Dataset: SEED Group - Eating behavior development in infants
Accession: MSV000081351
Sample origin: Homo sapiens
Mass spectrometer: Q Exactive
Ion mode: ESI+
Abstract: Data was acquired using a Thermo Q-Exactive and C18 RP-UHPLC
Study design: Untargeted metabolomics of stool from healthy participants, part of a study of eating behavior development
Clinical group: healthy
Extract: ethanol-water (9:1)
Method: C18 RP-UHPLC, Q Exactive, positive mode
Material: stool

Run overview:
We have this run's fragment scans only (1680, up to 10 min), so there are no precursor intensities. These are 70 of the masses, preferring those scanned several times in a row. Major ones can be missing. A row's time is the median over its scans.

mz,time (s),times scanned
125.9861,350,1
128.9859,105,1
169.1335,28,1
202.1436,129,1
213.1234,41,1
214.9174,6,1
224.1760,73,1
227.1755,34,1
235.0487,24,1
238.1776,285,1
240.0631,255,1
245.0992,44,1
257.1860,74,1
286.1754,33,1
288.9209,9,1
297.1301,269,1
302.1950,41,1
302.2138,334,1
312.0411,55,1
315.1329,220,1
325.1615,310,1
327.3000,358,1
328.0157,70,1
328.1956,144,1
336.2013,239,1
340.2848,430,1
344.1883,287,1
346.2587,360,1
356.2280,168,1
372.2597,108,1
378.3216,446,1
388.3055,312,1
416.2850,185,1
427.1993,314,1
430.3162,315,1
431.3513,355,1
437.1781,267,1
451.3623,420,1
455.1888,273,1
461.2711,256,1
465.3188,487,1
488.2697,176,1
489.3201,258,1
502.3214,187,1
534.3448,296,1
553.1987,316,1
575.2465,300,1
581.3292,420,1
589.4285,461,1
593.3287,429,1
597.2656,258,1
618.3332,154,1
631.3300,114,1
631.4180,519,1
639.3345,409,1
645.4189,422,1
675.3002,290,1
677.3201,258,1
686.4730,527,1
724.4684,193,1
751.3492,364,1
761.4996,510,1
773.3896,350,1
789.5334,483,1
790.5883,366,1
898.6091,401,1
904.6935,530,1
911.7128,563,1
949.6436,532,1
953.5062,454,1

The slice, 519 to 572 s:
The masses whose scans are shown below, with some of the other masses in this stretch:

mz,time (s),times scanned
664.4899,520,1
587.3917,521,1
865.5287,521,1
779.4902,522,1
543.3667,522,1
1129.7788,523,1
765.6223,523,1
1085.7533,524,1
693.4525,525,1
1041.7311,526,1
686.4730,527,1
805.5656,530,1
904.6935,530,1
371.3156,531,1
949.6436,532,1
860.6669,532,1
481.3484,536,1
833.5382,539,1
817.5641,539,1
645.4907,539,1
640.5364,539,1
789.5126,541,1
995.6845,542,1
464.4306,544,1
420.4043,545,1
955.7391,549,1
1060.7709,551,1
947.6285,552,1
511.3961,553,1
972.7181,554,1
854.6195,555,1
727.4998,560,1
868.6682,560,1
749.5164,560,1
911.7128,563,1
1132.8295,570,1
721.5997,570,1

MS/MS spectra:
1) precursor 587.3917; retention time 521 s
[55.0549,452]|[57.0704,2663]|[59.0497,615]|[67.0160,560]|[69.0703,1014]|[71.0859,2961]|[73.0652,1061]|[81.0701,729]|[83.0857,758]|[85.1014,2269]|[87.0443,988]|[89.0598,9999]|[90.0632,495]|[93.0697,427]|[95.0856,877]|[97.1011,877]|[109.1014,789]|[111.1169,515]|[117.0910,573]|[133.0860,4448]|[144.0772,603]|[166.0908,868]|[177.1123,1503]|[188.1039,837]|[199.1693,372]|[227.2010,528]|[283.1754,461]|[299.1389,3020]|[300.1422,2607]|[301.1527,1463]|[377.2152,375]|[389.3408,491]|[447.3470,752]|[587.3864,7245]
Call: Fragments with one fitting formula: 117.0910 C6H13O2+, 111.1169 C8H15+, 109.1014 C8H13+, 97.1011 C7H13+, 95.0856 C7H11+, 89.0598 C4H9O2+, 87.0443 C4H7O2+, 85.1014 C6H13+, 83.0857 C6H11+, 81.0701 C6H9+, 73.0652 C4H9O+, 71.0859 C5H11+, 69.0703 C5H9+, 59.0497 C3H7O+, 57.0704 C4H9+. Tentative formulas, best first: C30H55N2O9+ 0.08. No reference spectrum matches.

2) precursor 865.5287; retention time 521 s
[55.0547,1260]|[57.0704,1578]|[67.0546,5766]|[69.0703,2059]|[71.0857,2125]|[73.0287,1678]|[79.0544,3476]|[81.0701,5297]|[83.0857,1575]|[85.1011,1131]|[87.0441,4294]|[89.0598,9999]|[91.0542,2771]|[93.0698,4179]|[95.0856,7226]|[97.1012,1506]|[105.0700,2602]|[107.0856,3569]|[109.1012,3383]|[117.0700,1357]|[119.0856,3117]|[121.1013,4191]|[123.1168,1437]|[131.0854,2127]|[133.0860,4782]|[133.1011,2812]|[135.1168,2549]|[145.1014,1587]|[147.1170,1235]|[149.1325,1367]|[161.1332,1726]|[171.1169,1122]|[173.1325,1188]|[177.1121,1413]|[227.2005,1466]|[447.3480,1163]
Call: Fragments with one fitting formula: 173.1325 C13H17+, 171.1169 C13H15+, 161.1332 C12H17+, 149.1325 C11H17+, 147.1170 C11H15+, 145.1014 C11H13+, 135.1168 C10H15+, 131.0854 C10H11+, 123.1168 C9H15+, 121.1013 C9H13+, 119.0856 C9H11+, 117.0700 C9H9+, 109.1012 C8H13+, 107.0856 C8H11+, 105.0700 C8H9+, 97.1012 C7H13+, 95.0856 C7H11+, 93.0698 C7H9+, 91.0542 C7H7+, 89.0598 C4H9O2+, 87.0441 C4H7O2+, 85.1011 C6H13+, 83.0857 C6H11+, 81.0701 C6H9+, 79.0544 C6H7+, 73.0287 C3H5O2+, 71.0857 C5H11+, 69.0703 C5H9+, 67.0546 C5H7+, 57.0704 C4H9+, 55.0547 C4H7+. No confident formula. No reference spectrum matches.

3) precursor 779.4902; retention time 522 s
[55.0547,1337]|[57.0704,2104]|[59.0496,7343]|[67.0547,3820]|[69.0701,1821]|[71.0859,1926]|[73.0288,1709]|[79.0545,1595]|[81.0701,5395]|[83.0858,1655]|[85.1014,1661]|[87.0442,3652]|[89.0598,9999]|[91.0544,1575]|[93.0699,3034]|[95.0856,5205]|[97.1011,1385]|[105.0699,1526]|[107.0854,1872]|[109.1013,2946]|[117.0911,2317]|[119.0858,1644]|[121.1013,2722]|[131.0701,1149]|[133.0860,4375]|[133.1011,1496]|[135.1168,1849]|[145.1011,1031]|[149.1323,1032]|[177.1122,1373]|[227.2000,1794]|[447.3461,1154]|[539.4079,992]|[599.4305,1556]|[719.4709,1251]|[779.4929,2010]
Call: Mass differences fit C2H4O2 to 719.4709. Fragments with one fitting formula: 149.1323 C11H17+, 145.1011 C11H13+, 135.1168 C10H15+, 121.1013 C9H13+, 119.0858 C9H11+, 117.0911 C6H13O2+, 109.1013 C8H13+, 107.0854 C8H11+, 105.0699 C8H9+, 97.1011 C7H13+, 95.0856 C7H11+, 93.0699 C7H9+, 91.0544 C7H7+, 89.0598 C4H9O2+, 87.0442 C4H7O2+, 85.1014 C6H13+, 83.0858 C6H11+, 81.0701 C6H9+, 79.0545 C6H7+, 73.0288 C3H5O2+, 71.0859 C5H11+, 69.0701 C5H9+, 67.0547 C5H7+, 59.0496 C3H7O+, 57.0704 C4H9+, 55.0547 C4H7+. No confident formula. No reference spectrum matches.

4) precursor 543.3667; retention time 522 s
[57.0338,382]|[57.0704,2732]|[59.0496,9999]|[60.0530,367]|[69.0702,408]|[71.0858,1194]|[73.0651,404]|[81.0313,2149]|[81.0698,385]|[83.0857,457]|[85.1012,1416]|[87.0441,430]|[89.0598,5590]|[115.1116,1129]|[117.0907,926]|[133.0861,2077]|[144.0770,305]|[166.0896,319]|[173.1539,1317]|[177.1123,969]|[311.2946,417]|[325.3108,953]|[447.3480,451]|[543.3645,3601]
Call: Fragments with one fitting formula: 173.1539 C10H21O2+, 115.1116 C7H15O+, 89.0598 C4H9O2+, 85.1012 C6H13+, 71.0858 C5H11+, 59.0496 C3H7O+, 57.0704 C4H9+. No confident formula. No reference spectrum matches.

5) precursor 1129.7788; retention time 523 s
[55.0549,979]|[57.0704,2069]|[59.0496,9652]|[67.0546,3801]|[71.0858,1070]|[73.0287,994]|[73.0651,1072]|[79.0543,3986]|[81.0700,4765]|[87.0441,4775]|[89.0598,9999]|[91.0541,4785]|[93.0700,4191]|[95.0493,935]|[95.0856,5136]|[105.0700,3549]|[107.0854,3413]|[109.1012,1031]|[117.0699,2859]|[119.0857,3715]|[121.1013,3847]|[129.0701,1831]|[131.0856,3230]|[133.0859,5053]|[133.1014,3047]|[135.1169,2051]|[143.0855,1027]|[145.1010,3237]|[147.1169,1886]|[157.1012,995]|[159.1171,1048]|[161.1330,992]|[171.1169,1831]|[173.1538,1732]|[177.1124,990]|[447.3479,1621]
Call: C56H114NaO20+; most likely C56H114O20 as [M+Na]+. No structure assigned. Another ion of the same compound would help confirm this.
Peak formulas, by exact mass:
- m/z 55.0549 C4H7+
- m/z 57.0704 C4H9+
- m/z 59.0496 C3H7O+
- m/z 67.0546 C5H7+
- m/z 71.0858 C5H11+
- m/z 73.0287 C3H5O2+
- m/z 73.0651 C4H9O+
- m/z 79.0543 C6H7+
- m/z 81.0700 C6H9+
- m/z 87.0441 C4H7O2+
- m/z 89.0598 C4H9O2+
- m/z 91.0541 C7H7+
- m/z 93.0700 C7H9+
- m/z 95.0493 C6H7O+
- m/z 95.0856 C7H11+
- m/z 105.0700 C8H9+
- m/z 107.0854 C8H11+
- m/z 109.1012 C8H13+
- m/z 117.0699 C9H9+
- m/z 119.0857 C9H11+
- m/z 121.1013 C9H13+
- m/z 129.0701 C10H9+
- m/z 131.0856 C10H11+
- m/z 135.1169 C10H15+
- m/z 143.0855 C11H11+
- m/z 145.1010 C11H13+
- m/z 147.1169 C11H15+
- m/z 157.1012 C12H13+
- m/z 159.1171 C12H15+
- m/z 161.1330 C12H17+
- m/z 171.1169 C13H15+
- m/z 173.1538 C10H21O2+
- m/z 177.1124 C8H17O4+
- m/z 447.3479 C28H47O4+

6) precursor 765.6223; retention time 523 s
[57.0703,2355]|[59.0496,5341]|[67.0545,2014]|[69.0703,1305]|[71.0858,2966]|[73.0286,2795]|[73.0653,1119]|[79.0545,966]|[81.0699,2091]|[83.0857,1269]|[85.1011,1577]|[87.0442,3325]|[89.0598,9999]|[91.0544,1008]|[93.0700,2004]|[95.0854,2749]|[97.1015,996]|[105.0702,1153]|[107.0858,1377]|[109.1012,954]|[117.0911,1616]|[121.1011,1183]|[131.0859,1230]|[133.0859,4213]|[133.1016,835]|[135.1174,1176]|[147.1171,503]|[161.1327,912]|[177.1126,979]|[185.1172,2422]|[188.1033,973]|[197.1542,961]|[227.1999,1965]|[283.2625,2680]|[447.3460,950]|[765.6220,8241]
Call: Fragments with one fitting formula: 161.1327 C12H17+, 147.1171 C11H15+, 135.1174 C10H15+, 131.0859 C10H11+, 121.1011 C9H13+, 117.0911 C6H13O2+, 109.1012 C8H13+, 107.0858 C8H11+, 105.0702 C8H9+, 97.1015 C7H13+, 95.0854 C7H11+, 93.0700 C7H9+, 91.0544 C7H7+, 89.0598 C4H9O2+, 87.0442 C4H7O2+, 85.1011 C6H13+, 83.0857 C6H11+, 81.0699 C6H9+, 79.0545 C6H7+, 73.0653 C4H9O+, 73.0286 C3H5O2+, 71.0858 C5H11+, 69.0703 C5H9+, 67.0545 C5H7+, 59.0496 C3H7O+, 57.0703 C4H9+. No confident formula. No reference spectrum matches.

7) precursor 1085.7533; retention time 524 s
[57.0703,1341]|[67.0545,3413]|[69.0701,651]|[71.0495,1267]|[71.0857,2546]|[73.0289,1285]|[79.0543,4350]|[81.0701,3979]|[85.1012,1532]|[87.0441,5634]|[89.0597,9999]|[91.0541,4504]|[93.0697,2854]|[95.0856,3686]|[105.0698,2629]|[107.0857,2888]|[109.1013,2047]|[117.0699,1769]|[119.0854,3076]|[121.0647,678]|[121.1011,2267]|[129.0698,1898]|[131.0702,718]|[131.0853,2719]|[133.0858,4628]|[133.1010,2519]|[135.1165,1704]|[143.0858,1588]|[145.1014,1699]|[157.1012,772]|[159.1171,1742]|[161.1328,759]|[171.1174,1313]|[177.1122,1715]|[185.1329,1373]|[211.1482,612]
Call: [M+Na]+ of C54H110O19; a weak lead is CCCCCCCCCCCCCCCCCCOCCOCCOCCOCCOCCOCCOCCOCCOCCOCCOCCOCCOCCOCCOCCOCCOCCOCCO or something close to it. Likely class: Organooxygen compounds. Another ion of the same compound would help confirm this.
Peak formulas, by exact mass:
- m/z 57.0703 C4H9+
- m/z 67.0545 C5H7+
- m/z 69.0701 C5H9+
- m/z 71.0495 C4H7O+
- m/z 71.0857 C5H11+
- m/z 73.0289 C3H5O2+
- m/z 79.0543 C6H7+
- m/z 81.0701 C6H9+
- m/z 85.1012 C6H13+
- m/z 87.0441 C4H7O2+
- m/z 89.0597 C4H9O2+
- m/z 91.0541 C7H7+
- m/z 93.0697 C7H9+
- m/z 95.0856 C7H11+
- m/z 105.0698 C8H9+
- m/z 107.0857 C8H11+
- m/z 109.1013 C8H13+
- m/z 117.0699 C9H9+
- m/z 119.0854 C9H11+
- m/z 121.0647 C8H9O+
- m/z 121.1011 C9H13+
- m/z 129.0698 C10H9+
- m/z 131.0702 C6H11O3+
- m/z 131.0853 C10H11+
- m/z 135.1165 C10H15+
- m/z 143.0858 C11H11+
- m/z 145.1014 C11H13+
- m/z 157.1012 C12H13+
- m/z 159.1171 C12H15+
- m/z 161.1328 C12H17+
- m/z 171.1174 C13H15+
- m/z 177.1122 C8H17O4+
- m/z 185.1329 C14H17+
- m/z 211.1482 C16H19+

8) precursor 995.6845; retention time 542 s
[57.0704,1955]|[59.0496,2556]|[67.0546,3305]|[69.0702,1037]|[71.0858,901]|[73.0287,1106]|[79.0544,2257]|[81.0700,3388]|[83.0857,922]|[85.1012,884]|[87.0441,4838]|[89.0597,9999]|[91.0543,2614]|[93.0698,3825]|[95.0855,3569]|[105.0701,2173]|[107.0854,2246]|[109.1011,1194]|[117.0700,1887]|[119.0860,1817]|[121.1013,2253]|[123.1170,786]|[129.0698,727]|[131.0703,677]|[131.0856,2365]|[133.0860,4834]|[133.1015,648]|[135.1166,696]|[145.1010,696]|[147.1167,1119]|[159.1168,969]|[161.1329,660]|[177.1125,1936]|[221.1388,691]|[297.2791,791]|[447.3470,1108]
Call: Fragments with one fitting formula: 161.1329 C12H17+, 159.1168 C12H15+, 147.1167 C11H15+, 145.1010 C11H13+, 135.1166 C10H15+, 131.0856 C10H11+, 131.0703 C6H11O3+, 129.0698 C10H9+, 123.1170 C9H15+, 121.1013 C9H13+, 119.0860 C9H11+, 117.0700 C9H9+, 109.1011 C8H13+, 107.0854 C8H11+, 105.0701 C8H9+, 95.0855 C7H11+, 93.0698 C7H9+, 91.0543 C7H7+, 89.0597 C4H9O2+, 87.0441 C4H7O2+, 85.1012 C6H13+, 83.0857 C6H11+, 81.0700 C6H9+, 79.0544 C6H7+, 73.0287 C3H5O2+, 71.0858 C5H11+, 69.0702 C5H9+, 67.0546 C5H7+, 59.0496 C3H7O+, 57.0704 C4H9+. No confident formula. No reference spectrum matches.

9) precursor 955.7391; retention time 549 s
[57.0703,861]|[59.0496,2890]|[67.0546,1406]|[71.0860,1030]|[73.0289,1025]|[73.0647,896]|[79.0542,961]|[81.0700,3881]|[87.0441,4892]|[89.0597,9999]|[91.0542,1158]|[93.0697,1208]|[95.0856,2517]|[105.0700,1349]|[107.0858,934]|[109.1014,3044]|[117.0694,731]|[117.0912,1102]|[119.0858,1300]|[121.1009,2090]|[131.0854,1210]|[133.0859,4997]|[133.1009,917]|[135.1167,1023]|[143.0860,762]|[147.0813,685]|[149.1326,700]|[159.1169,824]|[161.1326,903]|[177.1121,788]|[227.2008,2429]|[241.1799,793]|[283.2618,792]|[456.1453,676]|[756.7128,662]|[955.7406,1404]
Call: Fragments with one fitting formula: 161.1326 C12H17+, 159.1169 C12H15+, 149.1326 C11H17+, 143.0860 C11H11+, 135.1167 C10H15+, 131.0854 C10H11+, 121.1009 C9H13+, 119.0858 C9H11+, 117.0912 C6H13O2+, 117.0694 C9H9+, 109.1014 C8H13+, 107.0858 C8H11+, 105.0700 C8H9+, 95.0856 C7H11+, 93.0697 C7H9+, 91.0542 C7H7+, 89.0597 C4H9O2+, 87.0441 C4H7O2+, 81.0700 C6H9+, 79.0542 C6H7+, 73.0647 C4H9O+, 73.0289 C3H5O2+, 71.0860 C5H11+, 67.0546 C5H7+, 59.0496 C3H7O+, 57.0703 C4H9+. No confident formula. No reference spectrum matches.

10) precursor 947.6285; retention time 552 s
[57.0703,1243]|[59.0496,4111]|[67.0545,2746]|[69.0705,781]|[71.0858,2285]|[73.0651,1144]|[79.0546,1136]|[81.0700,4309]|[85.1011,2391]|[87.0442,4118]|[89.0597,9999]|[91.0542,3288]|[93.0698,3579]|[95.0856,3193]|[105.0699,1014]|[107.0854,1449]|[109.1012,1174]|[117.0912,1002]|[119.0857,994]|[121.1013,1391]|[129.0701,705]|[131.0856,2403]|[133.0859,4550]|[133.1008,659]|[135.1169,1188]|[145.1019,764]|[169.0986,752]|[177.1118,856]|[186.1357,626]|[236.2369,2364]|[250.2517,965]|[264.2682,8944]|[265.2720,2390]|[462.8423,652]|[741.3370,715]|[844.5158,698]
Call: Fragments with one fitting formula: 145.1019 C11H13+, 135.1169 C10H15+, 131.0856 C10H11+, 129.0701 C10H9+, 121.1013 C9H13+, 119.0857 C9H11+, 117.0912 C6H13O2+, 109.1012 C8H13+, 107.0854 C8H11+, 105.0699 C8H9+, 95.0856 C7H11+, 93.0698 C7H9+, 91.0542 C7H7+, 89.0597 C4H9O2+, 87.0442 C4H7O2+, 85.1011 C6H13+, 81.0700 C6H9+, 79.0546 C6H7+, 73.0651 C4H9O+, 71.0858 C5H11+, 69.0705 C5H9+, 67.0545 C5H7+, 59.0496 C3H7O+, 57.0703 C4H9+. No confident formula. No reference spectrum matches.

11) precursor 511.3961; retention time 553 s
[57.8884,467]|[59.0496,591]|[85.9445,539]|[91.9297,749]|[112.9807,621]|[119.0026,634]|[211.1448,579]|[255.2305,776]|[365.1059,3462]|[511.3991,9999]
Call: Best ion formula, uncertain: C28H56NaO6+. Another ion of the same compound would help confirm this.

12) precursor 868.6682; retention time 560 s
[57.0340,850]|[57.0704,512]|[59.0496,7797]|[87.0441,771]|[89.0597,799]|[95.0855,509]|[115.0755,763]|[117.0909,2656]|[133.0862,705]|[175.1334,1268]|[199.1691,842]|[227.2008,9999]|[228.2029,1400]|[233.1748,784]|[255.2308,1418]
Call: [M+NH4]+ of C46H90O13; a weak lead is CCCCCCCCCCCCCCCC(=O)OCCOCCOCCOCCOCCOCCOCCOCCOCCOCCOC(=O)CCCCCCCCC or something close to it. A better scan would help confirm this.
Structure candidates for C46H90O13 [M+NH4]+, most likely first:
- CCCCCCCCCCCCCCCC(=O)OCCOCCOCCOCCOCCOCCOCCOCCOCCOCCOC(=O)CCCCCCCCC: 0.35
- CCCCCCCCCCCCCCCCCC(=O)OCCOCCOCCOCCOCCOCCOCCOCCOCCOCCOC(=O)CCCCCCC: 0.11
- CCCCCCCCCCCCCC(=O)OCCOCCOCCOCCOCCOCCOCCOCCOCCOCCOC(=O)CCCCCCCCCCC (in silico): 0.06
- not listed: 0.48
Peak formulas, by exact mass:
- m/z 57.0340 C3H5O+
- m/z 57.0704 C4H9+
- m/z 59.0496 C3H7O+
- m/z 87.0441 C4H7O2+
- m/z 95.0855 C7H11+
- m/z 115.0755 C6H11O2+
- m/z 117.0909 C6H13O2+
- m/z 175.1334 C9H19O3+
- m/z 199.1691 C12H23O2+
- m/z 227.2008 C14H27O2+
- m/z 233.1748 C12H25O4+
- m/z 255.2308 C16H31O2+

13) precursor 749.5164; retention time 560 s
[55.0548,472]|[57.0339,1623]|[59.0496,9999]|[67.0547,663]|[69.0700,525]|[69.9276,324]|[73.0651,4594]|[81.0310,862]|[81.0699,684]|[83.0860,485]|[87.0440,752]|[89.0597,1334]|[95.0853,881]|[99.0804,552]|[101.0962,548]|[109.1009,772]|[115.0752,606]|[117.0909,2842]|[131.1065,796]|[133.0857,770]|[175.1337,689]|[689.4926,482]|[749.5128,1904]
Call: Fragments with one fitting formula: 109.1009 C8H13+, 101.0962 C6H13O+, 99.0804 C6H11O+, 95.0853 C7H11+, 89.0597 C4H9O2+, 87.0440 C4H7O2+, 81.0699 C6H9+, 73.0651 C4H9O+, 69.0700 C5H9+, 67.0547 C5H7+, 59.0496 C3H7O+, 57.0339 C3H5O+. Tentative formulas, best first: C41H74NaO10+ 0.27; C43H73O10+ 0.11; C38H73N2O12+ 0.09. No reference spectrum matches.

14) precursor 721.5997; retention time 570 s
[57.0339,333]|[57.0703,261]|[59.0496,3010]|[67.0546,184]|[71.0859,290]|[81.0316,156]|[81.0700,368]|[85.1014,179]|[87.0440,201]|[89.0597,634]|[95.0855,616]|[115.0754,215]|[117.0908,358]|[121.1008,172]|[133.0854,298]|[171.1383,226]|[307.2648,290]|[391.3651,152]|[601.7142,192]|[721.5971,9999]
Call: Fragments with one fitting formula: 171.1383 C10H19O2+, 121.1008 C9H13+, 115.0754 C6H11O2+, 95.0855 C7H11+, 89.0597 C4H9O2+, 87.0440 C4H7O2+, 85.1014 C6H13+, 81.0700 C6H9+, 71.0859 C5H11+, 67.0546 C5H7+, 59.0496 C3H7O+, 57.0703 C4H9+, 57.0339 C3H5O+. No confident formula. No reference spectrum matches.

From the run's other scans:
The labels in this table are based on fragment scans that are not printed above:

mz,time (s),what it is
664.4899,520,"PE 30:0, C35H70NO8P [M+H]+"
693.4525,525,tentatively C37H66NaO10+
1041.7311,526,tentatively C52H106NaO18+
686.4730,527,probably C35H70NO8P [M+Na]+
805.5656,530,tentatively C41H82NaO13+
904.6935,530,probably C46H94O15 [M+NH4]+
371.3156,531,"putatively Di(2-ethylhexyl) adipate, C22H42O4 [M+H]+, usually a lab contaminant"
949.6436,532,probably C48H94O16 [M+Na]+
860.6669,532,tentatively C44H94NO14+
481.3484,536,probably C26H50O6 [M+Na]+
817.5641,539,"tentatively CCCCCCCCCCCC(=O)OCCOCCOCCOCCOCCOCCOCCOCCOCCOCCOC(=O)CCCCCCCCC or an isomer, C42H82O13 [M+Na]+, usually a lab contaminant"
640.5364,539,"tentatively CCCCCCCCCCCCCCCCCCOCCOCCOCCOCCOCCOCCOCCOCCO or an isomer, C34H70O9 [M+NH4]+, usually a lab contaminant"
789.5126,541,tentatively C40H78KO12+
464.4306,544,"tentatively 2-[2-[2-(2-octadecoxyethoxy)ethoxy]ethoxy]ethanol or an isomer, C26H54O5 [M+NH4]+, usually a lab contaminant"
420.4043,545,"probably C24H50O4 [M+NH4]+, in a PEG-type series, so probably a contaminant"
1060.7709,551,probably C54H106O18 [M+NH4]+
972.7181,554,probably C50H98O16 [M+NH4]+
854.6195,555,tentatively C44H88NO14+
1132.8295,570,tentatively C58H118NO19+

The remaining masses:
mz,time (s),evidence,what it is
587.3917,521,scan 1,unassigned
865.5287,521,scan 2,unassigned
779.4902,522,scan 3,unassigned
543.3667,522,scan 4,unassigned
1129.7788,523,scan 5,probably C56H114O20 [M+Na]+
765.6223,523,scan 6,unassigned
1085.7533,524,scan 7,"tentatively CCCCCCCCCCCCCCCCCCOCCOCCOCCOCCOCCOCCOCCOCCOCCOCCOCCOCCOCCOCCOCCOCCOCCOCCO or an isomer, C54H110O19 [M+Na]+, usually a lab contaminant"
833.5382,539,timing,"probably [M+K]+ of the molecule that gives 817.5641 (C42H82O13), usually a lab contaminant"
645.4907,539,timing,"probably [M+Na]+ of the molecule that gives 640.5364 (tentatively CCCCCCCCCCCCCCCCCCOCCOCCOCCOCCOCCOCCOCCOCCO or an isomer), usually a lab contaminant"
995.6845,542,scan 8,unassigned
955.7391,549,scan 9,unassigned
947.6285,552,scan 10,unassigned
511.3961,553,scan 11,tentatively C28H56NaO6+
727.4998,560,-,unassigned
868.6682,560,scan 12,"tentatively CCCCCCCCCCCCCCCC(=O)OCCOCCOCCOCCOCCOCCOCCOCCOCCOCCOC(=O)CCCCCCCCC or an isomer, C46H90O13 [M+NH4]+, usually a lab contaminant"
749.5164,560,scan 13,unassigned
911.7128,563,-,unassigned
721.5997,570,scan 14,unassigned

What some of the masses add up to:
- At 539 s, 2 masses probably come from one molecule, tentatively CCCCCCCCCCCC(=O)OCCOCCOCCOCCOCCOCCOCCOCCOCCOCCOC(=O)CCCCCCCCC or an isomer (C42H82O13), usually a lab contaminant: 817.5641 [M+Na]+ and 833.5382 [M+K]+.
- At 539 s, 2 masses probably come from one molecule, tentatively CCCCCCCCCCCCCCCCCCOCCOCCOCCOCCOCCOCCOCCOCCO or an isomer (C34H70O9), usually a lab contaminant: 640.5364 [M+NH4]+ and 645.4907 [M+Na]+.